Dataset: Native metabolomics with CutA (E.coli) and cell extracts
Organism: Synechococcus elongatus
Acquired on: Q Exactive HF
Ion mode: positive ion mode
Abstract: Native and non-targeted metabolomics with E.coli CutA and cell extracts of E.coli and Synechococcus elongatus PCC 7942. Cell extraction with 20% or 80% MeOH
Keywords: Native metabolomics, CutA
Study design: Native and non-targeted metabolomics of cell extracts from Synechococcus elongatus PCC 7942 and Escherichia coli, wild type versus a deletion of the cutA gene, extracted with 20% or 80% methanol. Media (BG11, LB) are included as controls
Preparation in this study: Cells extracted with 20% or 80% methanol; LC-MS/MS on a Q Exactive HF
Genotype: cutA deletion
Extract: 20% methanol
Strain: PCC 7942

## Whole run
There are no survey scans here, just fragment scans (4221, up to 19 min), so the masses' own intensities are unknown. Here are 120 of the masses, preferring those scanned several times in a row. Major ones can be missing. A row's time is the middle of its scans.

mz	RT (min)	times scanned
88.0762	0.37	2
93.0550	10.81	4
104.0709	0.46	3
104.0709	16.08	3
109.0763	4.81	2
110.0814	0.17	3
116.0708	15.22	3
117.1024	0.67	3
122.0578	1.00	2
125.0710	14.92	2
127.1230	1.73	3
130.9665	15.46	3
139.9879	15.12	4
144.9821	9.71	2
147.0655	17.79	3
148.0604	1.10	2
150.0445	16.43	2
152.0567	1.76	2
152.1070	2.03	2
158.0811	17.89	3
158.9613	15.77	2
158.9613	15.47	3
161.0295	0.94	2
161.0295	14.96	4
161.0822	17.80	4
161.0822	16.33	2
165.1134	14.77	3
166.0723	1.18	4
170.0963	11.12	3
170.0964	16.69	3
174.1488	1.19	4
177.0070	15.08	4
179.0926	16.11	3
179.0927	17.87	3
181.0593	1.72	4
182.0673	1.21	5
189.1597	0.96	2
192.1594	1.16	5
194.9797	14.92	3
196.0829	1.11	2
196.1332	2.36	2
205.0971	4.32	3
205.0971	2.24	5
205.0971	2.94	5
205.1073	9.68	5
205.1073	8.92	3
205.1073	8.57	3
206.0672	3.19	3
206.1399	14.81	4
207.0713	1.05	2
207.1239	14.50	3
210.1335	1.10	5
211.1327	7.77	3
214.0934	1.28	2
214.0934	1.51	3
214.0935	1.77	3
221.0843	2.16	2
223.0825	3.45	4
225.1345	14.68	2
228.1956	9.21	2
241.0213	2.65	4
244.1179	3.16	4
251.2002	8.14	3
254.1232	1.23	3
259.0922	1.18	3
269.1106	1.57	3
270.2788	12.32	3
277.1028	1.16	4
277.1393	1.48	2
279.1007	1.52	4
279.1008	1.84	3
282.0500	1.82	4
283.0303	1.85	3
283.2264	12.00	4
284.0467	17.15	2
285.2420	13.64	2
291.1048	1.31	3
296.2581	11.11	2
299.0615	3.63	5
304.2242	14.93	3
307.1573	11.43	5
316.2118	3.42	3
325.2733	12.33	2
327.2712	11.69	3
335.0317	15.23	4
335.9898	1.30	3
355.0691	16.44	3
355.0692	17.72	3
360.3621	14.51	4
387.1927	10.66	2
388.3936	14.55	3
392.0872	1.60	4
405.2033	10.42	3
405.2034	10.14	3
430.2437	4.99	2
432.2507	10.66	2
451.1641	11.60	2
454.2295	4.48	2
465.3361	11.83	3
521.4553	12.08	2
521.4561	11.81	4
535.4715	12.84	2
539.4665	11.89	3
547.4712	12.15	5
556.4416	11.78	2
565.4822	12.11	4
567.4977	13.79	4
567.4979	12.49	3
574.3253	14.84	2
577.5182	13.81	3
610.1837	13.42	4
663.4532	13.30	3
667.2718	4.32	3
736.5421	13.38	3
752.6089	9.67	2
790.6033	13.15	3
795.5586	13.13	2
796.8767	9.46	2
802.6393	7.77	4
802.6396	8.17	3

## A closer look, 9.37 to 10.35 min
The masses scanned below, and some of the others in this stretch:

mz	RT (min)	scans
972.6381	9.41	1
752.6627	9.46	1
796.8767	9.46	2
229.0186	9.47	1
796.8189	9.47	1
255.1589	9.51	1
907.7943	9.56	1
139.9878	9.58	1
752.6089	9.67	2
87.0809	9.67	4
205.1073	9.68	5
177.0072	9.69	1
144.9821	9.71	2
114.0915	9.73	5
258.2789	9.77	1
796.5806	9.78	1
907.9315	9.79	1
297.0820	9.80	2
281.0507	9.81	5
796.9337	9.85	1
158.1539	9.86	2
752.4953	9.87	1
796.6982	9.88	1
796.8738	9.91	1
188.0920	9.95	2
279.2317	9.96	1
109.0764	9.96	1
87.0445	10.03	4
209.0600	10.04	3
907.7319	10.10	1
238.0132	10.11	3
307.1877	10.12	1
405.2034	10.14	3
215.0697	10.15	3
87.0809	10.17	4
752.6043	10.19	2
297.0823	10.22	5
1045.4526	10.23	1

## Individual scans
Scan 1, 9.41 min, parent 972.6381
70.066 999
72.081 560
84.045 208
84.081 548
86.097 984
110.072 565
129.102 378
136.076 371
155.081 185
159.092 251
By mass alone: 159.092 C10H11N2+, 155.081 C7H11N2O2+, 136.076 C8H10NO+, 129.102 C6H13N2O+, 110.072 C5H8N3+, 86.097 C5H12N+, 84.081 C5H10N+, 84.045 C4H6NO+, 72.081 C4H10N+, 70.066 C4H8N+. Commonly read as 159.092 (tryptophan immonium), 136.076 (tyrosine immonium), 110.072 (histidine immonium), though other structures fit.

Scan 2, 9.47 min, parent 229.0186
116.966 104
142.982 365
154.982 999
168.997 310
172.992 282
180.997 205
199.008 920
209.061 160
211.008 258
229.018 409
Mass differences fit H2O to 211.008, CH2O to 199.008, C2H4O2 to 168.997.

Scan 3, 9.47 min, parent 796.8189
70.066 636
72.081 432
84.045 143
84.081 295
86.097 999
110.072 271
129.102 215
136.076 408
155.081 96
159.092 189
By mass alone: 159.092 C10H11N2+, 155.081 C7H11N2O2+, 136.076 C8H10NO+, 129.102 C6H13N2O+, 110.072 C5H8N3+, 86.097 C5H12N+, 84.081 C5H10N+, 84.045 C4H6NO+, 72.081 C4H10N+, 70.066 C4H8N+. Commonly read as 159.092 (tryptophan immonium), 136.076 (tyrosine immonium), 110.072 (histidine immonium), though other structures fit.

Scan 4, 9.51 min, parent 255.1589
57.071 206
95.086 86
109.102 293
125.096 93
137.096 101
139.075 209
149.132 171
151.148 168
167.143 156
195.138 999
The ion is C14H23O4+.
Assigned peaks: m/z 57.071 C4H9+ loss of C10H14O4; m/z 95.086 C7H11+ loss of C7H12O4; m/z 109.102 C8H13+ loss of C6H10O4; m/z 125.096 C8H13O+ loss of C6H10O3; m/z 137.096 C9H13O+ loss of C5H10O3; m/z 139.075 C8H11O2+ loss of C6H12O2; m/z 149.132 C11H17+ loss of C3H6O4; m/z 151.148 C11H19+ loss of C3H4O4; m/z 167.143 C11H19O+ loss of C3H4O3; m/z 195.138 C12H19O2+ loss of C2H4O2

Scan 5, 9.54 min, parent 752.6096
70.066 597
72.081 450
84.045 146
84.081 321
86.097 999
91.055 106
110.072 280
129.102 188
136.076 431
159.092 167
By mass alone: 159.092 C10H11N2+, 136.076 C8H10NO+, 129.102 C6H13N2O+, 110.072 C5H8N3+, 91.055 C7H7+, 86.097 C5H12N+, 84.081 C5H10N+, 84.045 C4H6NO+, 72.081 C4H10N+, 70.066 C4H8N+. Commonly read as 159.092 (tryptophan immonium), 136.076 (tyrosine immonium), 110.072 (histidine immonium), though other structures fit.

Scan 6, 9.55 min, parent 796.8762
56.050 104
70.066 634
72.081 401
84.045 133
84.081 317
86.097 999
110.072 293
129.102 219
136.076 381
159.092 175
By mass alone: 159.092 C10H11N2+, 136.076 C8H10NO+, 129.102 C6H13N2O+, 110.072 C5H8N3+, 86.097 C5H12N+, 84.081 C5H10N+, 84.045 C4H6NO+, 72.081 C4H10N+, 70.066 C4H8N+. Commonly read as 159.092 (tryptophan immonium), 136.076 (tyrosine immonium), 110.072 (histidine immonium), though other structures fit.

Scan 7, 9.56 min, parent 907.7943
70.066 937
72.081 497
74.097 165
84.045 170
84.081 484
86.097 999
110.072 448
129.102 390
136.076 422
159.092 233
By mass alone: 159.092 C10H11N2+, 136.076 C8H10NO+, 129.102 C6H13N2O+, 110.072 C5H8N3+, 86.097 C5H12N+, 84.081 C5H10N+, 84.045 C4H6NO+, 74.097 C4H12N+, 72.081 C4H10N+, 70.066 C4H8N+. Commonly read as 159.092 (tryptophan immonium), 136.076 (tyrosine immonium), 110.072 (histidine immonium), though other structures fit.

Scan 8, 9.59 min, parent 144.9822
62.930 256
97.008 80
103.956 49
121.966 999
Reads as inorganic or metal-containing ion.

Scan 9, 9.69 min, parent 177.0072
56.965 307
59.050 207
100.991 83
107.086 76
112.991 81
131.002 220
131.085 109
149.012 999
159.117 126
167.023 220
Reads as calcium adduct ion (CaC4H9O5+).

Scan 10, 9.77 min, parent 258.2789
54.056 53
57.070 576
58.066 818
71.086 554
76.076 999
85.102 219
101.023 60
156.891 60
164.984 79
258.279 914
C16H36NO+; most likely C16H35NO as [M+H]+. No structure assigned.
Assigned peaks: m/z 57.070 C4H9+; m/z 58.066 C3H8N+; m/z 71.086 C5H11+ loss of C11H25NO; m/z 76.076 C3H10NO+ loss of C13H26; m/z 85.102 C6H13+ loss of C10H23NO; m/z 258.279 C16H36NO+ precursor

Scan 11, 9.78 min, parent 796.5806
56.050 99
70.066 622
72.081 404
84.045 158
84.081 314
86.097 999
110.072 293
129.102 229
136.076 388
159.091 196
By mass alone: 136.076 C8H10NO+, 129.102 C6H13N2O+, 110.072 C5H8N3+, 86.097 C5H12N+, 84.081 C5H10N+, 84.045 C4H6NO+, 72.081 C4H10N+, 70.066 C4H8N+. Commonly read as 136.076 (tyrosine immonium), 110.072 (histidine immonium), 86.097 (leucine or isoleucine immonium), though other structures fit.

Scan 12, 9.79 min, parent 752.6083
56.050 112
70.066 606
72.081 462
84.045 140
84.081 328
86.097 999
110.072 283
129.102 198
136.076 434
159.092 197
By mass alone: 159.092 C10H11N2+, 136.076 C8H10NO+, 129.102 C6H13N2O+, 110.072 C5H8N3+, 86.097 C5H12N+, 84.081 C5H10N+, 84.045 C4H6NO+, 72.081 C4H10N+, 70.066 C4H8N+. Commonly read as 159.092 (tryptophan immonium), 136.076 (tyrosine immonium), 110.072 (histidine immonium), though other structures fit.

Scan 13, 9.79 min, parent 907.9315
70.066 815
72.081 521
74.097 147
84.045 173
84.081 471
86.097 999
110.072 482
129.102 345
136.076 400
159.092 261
By mass alone: 159.092 C10H11N2+, 136.076 C8H10NO+, 129.102 C6H13N2O+, 110.072 C5H8N3+, 86.097 C5H12N+, 84.081 C5H10N+, 84.045 C4H6NO+, 72.081 C4H10N+, 70.066 C4H8N+. Commonly read as 159.092 (tryptophan immonium), 136.076 (tyrosine immonium), 110.072 (histidine immonium), though other structures fit.

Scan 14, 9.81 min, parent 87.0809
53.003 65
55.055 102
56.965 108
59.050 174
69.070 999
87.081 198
C5H11O+; most likely C5H10O as [M+H]+. No structure assigned.
Assigned peaks: m/z 55.055 C4H7+ loss of CH4O; m/z 59.050 C3H7O+ loss of C2H4; m/z 69.070 C5H9+ loss of H2O; m/z 87.081 C5H11O+ precursor
Ranked candidates for C5H10O [M+H]+: 0.28 Pentanal, CCCCC=O; 0.06 Cyclopentanol, OC1CCCC1; 0.05 1-Penten-3-ol, C=CC(O)CC; 0.05 Tetrahydropyran, C1CCOCC1; 0.56 other

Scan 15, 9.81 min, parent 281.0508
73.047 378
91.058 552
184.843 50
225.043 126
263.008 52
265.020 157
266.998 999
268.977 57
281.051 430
Reads as siloxane background ion.

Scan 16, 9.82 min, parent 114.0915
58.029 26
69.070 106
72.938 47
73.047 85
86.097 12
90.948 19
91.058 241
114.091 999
C6H12NO+; most likely C6H11NO as [M+H]+. No structure assigned.

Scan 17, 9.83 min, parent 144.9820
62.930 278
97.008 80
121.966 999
Reads as inorganic or metal-containing ion.

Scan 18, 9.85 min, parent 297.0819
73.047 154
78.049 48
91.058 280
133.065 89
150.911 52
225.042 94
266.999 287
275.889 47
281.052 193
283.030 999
Reads as iron adduct ion (FeC10H25O4S+).

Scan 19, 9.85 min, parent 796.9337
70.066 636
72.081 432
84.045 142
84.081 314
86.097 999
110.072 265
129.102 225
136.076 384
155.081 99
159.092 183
By mass alone: 159.092 C10H11N2+, 155.081 C7H11N2O2+, 136.076 C8H10NO+, 129.102 C6H13N2O+, 110.072 C5H8N3+, 86.097 C5H12N+, 84.081 C5H10N+, 84.045 C4H6NO+, 72.081 C4H10N+, 70.066 C4H8N+. Commonly read as 159.092 (tryptophan immonium), 136.076 (tyrosine immonium), 110.072 (histidine immonium), though other structures fit.

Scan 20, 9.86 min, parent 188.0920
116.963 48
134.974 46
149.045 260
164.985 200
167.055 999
Reads as siloxane background ion.

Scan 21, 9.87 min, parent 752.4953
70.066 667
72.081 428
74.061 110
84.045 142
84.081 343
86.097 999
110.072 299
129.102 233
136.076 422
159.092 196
By mass alone: 159.092 C10H11N2+, 136.076 C8H10NO+, 129.102 C6H13N2O+, 110.072 C5H8N3+, 86.097 C5H12N+, 84.081 C5H10N+, 84.045 C4H6NO+, 74.061 C3H8NO+, 72.081 C4H10N+. Commonly read as 159.092 (tryptophan immonium), 136.076 (tyrosine immonium), 110.072 (histidine immonium), though other structures fit.

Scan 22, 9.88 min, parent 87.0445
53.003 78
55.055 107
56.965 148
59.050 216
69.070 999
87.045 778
Mass differences fit CO to 59.050.

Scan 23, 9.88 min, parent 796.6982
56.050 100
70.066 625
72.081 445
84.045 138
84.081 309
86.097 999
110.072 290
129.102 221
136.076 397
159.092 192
By mass alone: 159.092 C10H11N2+, 136.076 C8H10NO+, 129.102 C6H13N2O+, 110.072 C5H8N3+, 86.097 C5H12N+, 84.081 C5H10N+, 84.045 C4H6NO+, 72.081 C4H10N+, 70.066 C4H8N+. Commonly read as 159.092 (tryptophan immonium), 136.076 (tyrosine immonium), 110.072 (histidine immonium), though other structures fit.

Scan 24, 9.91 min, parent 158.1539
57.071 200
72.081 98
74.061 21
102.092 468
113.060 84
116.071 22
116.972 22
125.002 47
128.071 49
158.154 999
C9H20NO+; most likely C9H19NO as [M+H]+. No structure assigned.
Assigned peaks: m/z 57.071 C4H9+ loss of C5H11NO; m/z 72.081 C4H10N+ loss of C5H10O; m/z 74.061 C3H8NO+ loss of C6H12; m/z 102.092 C5H12NO+ loss of C4H8; m/z 158.154 C9H20NO+ precursor

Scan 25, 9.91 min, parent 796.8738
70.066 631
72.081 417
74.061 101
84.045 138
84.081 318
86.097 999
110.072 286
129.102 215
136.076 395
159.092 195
By mass alone: 159.092 C10H11N2+, 136.076 C8H10NO+, 129.102 C6H13N2O+, 110.072 C5H8N3+, 86.097 C5H12N+, 84.081 C5H10N+, 84.045 C4H6NO+, 74.061 C3H8NO+, 72.081 C4H10N+, 70.066 C4H8N+. Commonly read as 159.092 (tryptophan immonium), 136.076 (tyrosine immonium), 110.072 (histidine immonium), though other structures fit.

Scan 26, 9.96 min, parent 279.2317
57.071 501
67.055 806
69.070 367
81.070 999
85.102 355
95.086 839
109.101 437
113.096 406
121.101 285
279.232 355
The ion is C18H31O2+.
Assigned peaks: m/z 57.071 C4H9+; m/z 67.055 C5H7+; m/z 69.070 C5H9+; m/z 81.070 C6H9+ loss of C12H22O2; m/z 85.102 C6H13+ loss of C12H18O2; m/z 95.086 C7H11+ loss of C11H20O2; m/z 109.101 C8H13+ loss of C10H18O2; m/z 113.096 C7H13O+ loss of C11H18O; m/z 121.101 C9H13+ loss of C9H18O2; m/z 279.232 C18H31O2+ precursor

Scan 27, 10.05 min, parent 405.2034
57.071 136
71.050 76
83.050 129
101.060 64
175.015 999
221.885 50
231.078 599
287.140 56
Tentative formulas, best first: C19H34O7P+, score 0.63; C24H30NaO4+, score 0.26. The first would be C19H33O7P as [M+H]+. Under C19H34O7P+: peaks explained: 287.140 C14H24O4P+, 231.078 C10H16O4P+, 175.015 C6H8O4P+, 101.060 C5H9O2+, 83.050 C5H7O+, 71.050 C4H7O+, 57.071 C4H9+.

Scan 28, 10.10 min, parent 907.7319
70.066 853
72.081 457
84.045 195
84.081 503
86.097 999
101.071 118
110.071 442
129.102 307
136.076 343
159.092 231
By mass alone: 159.092 C10H11N2+, 136.076 C8H10NO+, 129.102 C6H13N2O+, 110.071 C5H8N3+, 101.071 C4H9N2O+, 86.097 C5H12N+, 84.081 C5H10N+, 84.045 C4H6NO+, 72.081 C4H10N+, 70.066 C4H8N+. Commonly read as 159.092 (tryptophan immonium), 136.076 (tyrosine immonium), 110.071 (histidine immonium), though other structures fit.

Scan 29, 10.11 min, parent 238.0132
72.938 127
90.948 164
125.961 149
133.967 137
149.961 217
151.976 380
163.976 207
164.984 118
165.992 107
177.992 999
Reads as inorganic or metal-containing ion.

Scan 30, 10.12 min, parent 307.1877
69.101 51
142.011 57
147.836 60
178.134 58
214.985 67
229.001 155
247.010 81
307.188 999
The ion is C16H28NaO4+. This ion alone may not settle the call.

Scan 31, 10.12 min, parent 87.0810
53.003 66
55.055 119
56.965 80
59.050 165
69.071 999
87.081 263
C5H11O+; most likely C5H10O as [M+H]+. No structure assigned.
Assigned peaks: m/z 55.055 C4H7+ loss of CH4O; m/z 59.050 C3H7O+ loss of C2H4; m/z 69.071 C5H9+ loss of H2O; m/z 87.081 C5H11O+ precursor
Ranked candidates for C5H10O [M+H]+: 0.28 Pentanal, CCCCC=O; 0.06 Cyclopentanol, OC1CCCC1; 0.05 1-Penten-3-ol, C=CC(O)CC; 0.05 Tetrahydropyran, C1CCOCC1; 0.56 other

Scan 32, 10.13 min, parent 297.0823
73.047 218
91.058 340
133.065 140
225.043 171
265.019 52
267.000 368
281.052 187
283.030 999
Reads as iron adduct ion (FeC10H25O4S+).

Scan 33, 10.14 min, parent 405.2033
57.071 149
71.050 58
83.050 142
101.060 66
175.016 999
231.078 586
Tentative formulas, best first: C19H34O7P+, score 0.57; C24H30NaO4+, score 0.24. The first would be C19H33O7P as [M+H]+. Under C19H34O7P+: fragment formulas: 231.078 C10H16O4P+, 175.016 C6H8O4P+, 101.060 C5H9O2+, 83.050 C5H7O+, 71.050 C4H7O+, 57.071 C4H9+.

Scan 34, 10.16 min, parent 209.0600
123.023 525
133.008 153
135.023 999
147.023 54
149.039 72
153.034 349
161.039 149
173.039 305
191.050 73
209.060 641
Mass differences fit 2 H2O to 173.039. Tentative formulas, best first: C14H9O2+, score 0.90.

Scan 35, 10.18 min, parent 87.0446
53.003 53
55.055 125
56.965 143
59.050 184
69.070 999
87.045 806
Mass differences fit CO to 59.050. By mass alone: 55.055 C4H7+.

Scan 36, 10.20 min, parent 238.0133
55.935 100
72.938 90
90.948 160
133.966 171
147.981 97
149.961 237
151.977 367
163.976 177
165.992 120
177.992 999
Reads as inorganic or metal-containing ion.

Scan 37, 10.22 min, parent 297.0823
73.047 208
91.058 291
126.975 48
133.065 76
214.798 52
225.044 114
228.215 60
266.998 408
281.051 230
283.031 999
Reads as iron adduct ion (FeC10H25O4S+).

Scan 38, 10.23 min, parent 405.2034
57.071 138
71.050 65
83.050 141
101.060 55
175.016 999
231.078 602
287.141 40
Tentative formulas, best first: C19H34O7P+, score 0.50; C24H30NaO4+, score 0.19. The first would be C19H33O7P as [M+H]+. Under C19H34O7P+: assigned ions: 287.141 C14H24O4P+, 231.078 C10H16O4P+, 175.016 C6H8O4P+, 101.060 C5H9O2+, 83.050 C5H7O+, 71.050 C4H7O+, 57.071 C4H9+.

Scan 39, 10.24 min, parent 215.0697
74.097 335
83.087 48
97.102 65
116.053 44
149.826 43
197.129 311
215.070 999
By mass alone: 74.097 C4H12N+.

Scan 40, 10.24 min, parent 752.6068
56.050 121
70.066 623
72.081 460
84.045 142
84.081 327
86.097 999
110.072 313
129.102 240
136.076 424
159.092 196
By mass alone: 159.092 C10H11N2+, 136.076 C8H10NO+, 129.102 C6H13N2O+, 110.072 C5H8N3+, 86.097 C5H12N+, 84.081 C5H10N+, 84.045 C4H6NO+, 72.081 C4H10N+, 70.066 C4H8N+. Commonly read as 159.092 (tryptophan immonium), 136.076 (tyrosine immonium), 110.072 (histidine immonium), though other structures fit.

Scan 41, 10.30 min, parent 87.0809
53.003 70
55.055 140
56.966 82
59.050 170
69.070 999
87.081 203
C5H11O+; most likely C5H10O as [M+H]+. No structure assigned.
Assigned peaks: m/z 55.055 C4H7+ loss of CH4O; m/z 59.050 C3H7O+ loss of C2H4; m/z 69.070 C5H9+ loss of H2O; m/z 87.081 C5H11O+ precursor
Ranked candidates for C5H10O [M+H]+: 0.28 Pentanal, CCCCC=O; 0.06 Cyclopentanol, OC1CCCC1; 0.05 1-Penten-3-ol, C=CC(O)CC; 0.05 Tetrahydropyran, C1CCOCC1; 0.56 other

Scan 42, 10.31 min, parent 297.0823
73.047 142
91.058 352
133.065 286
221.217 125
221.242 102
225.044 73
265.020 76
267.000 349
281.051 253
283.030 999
Reads as metal adduct ion.

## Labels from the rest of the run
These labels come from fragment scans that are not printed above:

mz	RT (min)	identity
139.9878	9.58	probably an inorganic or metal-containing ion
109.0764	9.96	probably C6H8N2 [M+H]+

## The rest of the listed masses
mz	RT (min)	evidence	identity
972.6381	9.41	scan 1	unlabelled
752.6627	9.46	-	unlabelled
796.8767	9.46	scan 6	unlabelled
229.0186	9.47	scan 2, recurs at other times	unlabelled (perhaps background, or a peak's tail)
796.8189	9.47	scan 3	unlabelled
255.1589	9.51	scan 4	C14H23O4+
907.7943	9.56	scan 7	unlabelled
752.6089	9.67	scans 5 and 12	unlabelled
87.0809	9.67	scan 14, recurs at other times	probably C5H10O [M+H]+ (perhaps background, or a peak's tail)
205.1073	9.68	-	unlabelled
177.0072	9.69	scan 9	probably a calcium adduct ion
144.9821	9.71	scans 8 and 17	probably an inorganic or metal-containing ion
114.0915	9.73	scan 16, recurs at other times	probably C6H11NO [M+H]+ (perhaps background, or a peak's tail)
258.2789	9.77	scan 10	probably C16H35NO [M+H]+
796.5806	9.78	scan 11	unlabelled
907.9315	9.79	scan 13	unlabelled
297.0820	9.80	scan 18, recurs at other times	probably an iron adduct ion (perhaps background, or a peak's tail)
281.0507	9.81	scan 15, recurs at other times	probably a siloxane background ion (perhaps background, or a peak's tail)
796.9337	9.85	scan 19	unlabelled
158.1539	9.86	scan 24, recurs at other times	probably C9H19NO [M+H]+ (perhaps background, or a peak's tail)
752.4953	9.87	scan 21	unlabelled
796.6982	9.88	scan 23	unlabelled
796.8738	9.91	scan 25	unlabelled
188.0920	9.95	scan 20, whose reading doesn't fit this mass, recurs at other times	unlabelled (perhaps background, or a peak's tail)
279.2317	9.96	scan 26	C18H31O2+
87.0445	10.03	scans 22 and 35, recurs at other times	unlabelled (perhaps background, or a peak's tail)
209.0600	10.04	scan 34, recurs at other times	unlabelled (perhaps background, or a peak's tail)
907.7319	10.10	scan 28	unlabelled
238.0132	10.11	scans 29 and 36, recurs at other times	probably an inorganic or metal-containing ion (perhaps background, or a peak's tail)
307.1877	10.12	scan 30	probably C16H28NaO4+
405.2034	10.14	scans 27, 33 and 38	unlabelled
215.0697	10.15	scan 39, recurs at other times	unlabelled (perhaps background, or a peak's tail)
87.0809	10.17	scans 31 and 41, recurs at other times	probably C5H10O [M+H]+ (perhaps background, or a peak's tail)
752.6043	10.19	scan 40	unlabelled
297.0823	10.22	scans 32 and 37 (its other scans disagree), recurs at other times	probably an iron adduct ion (perhaps background, or a peak's tail)
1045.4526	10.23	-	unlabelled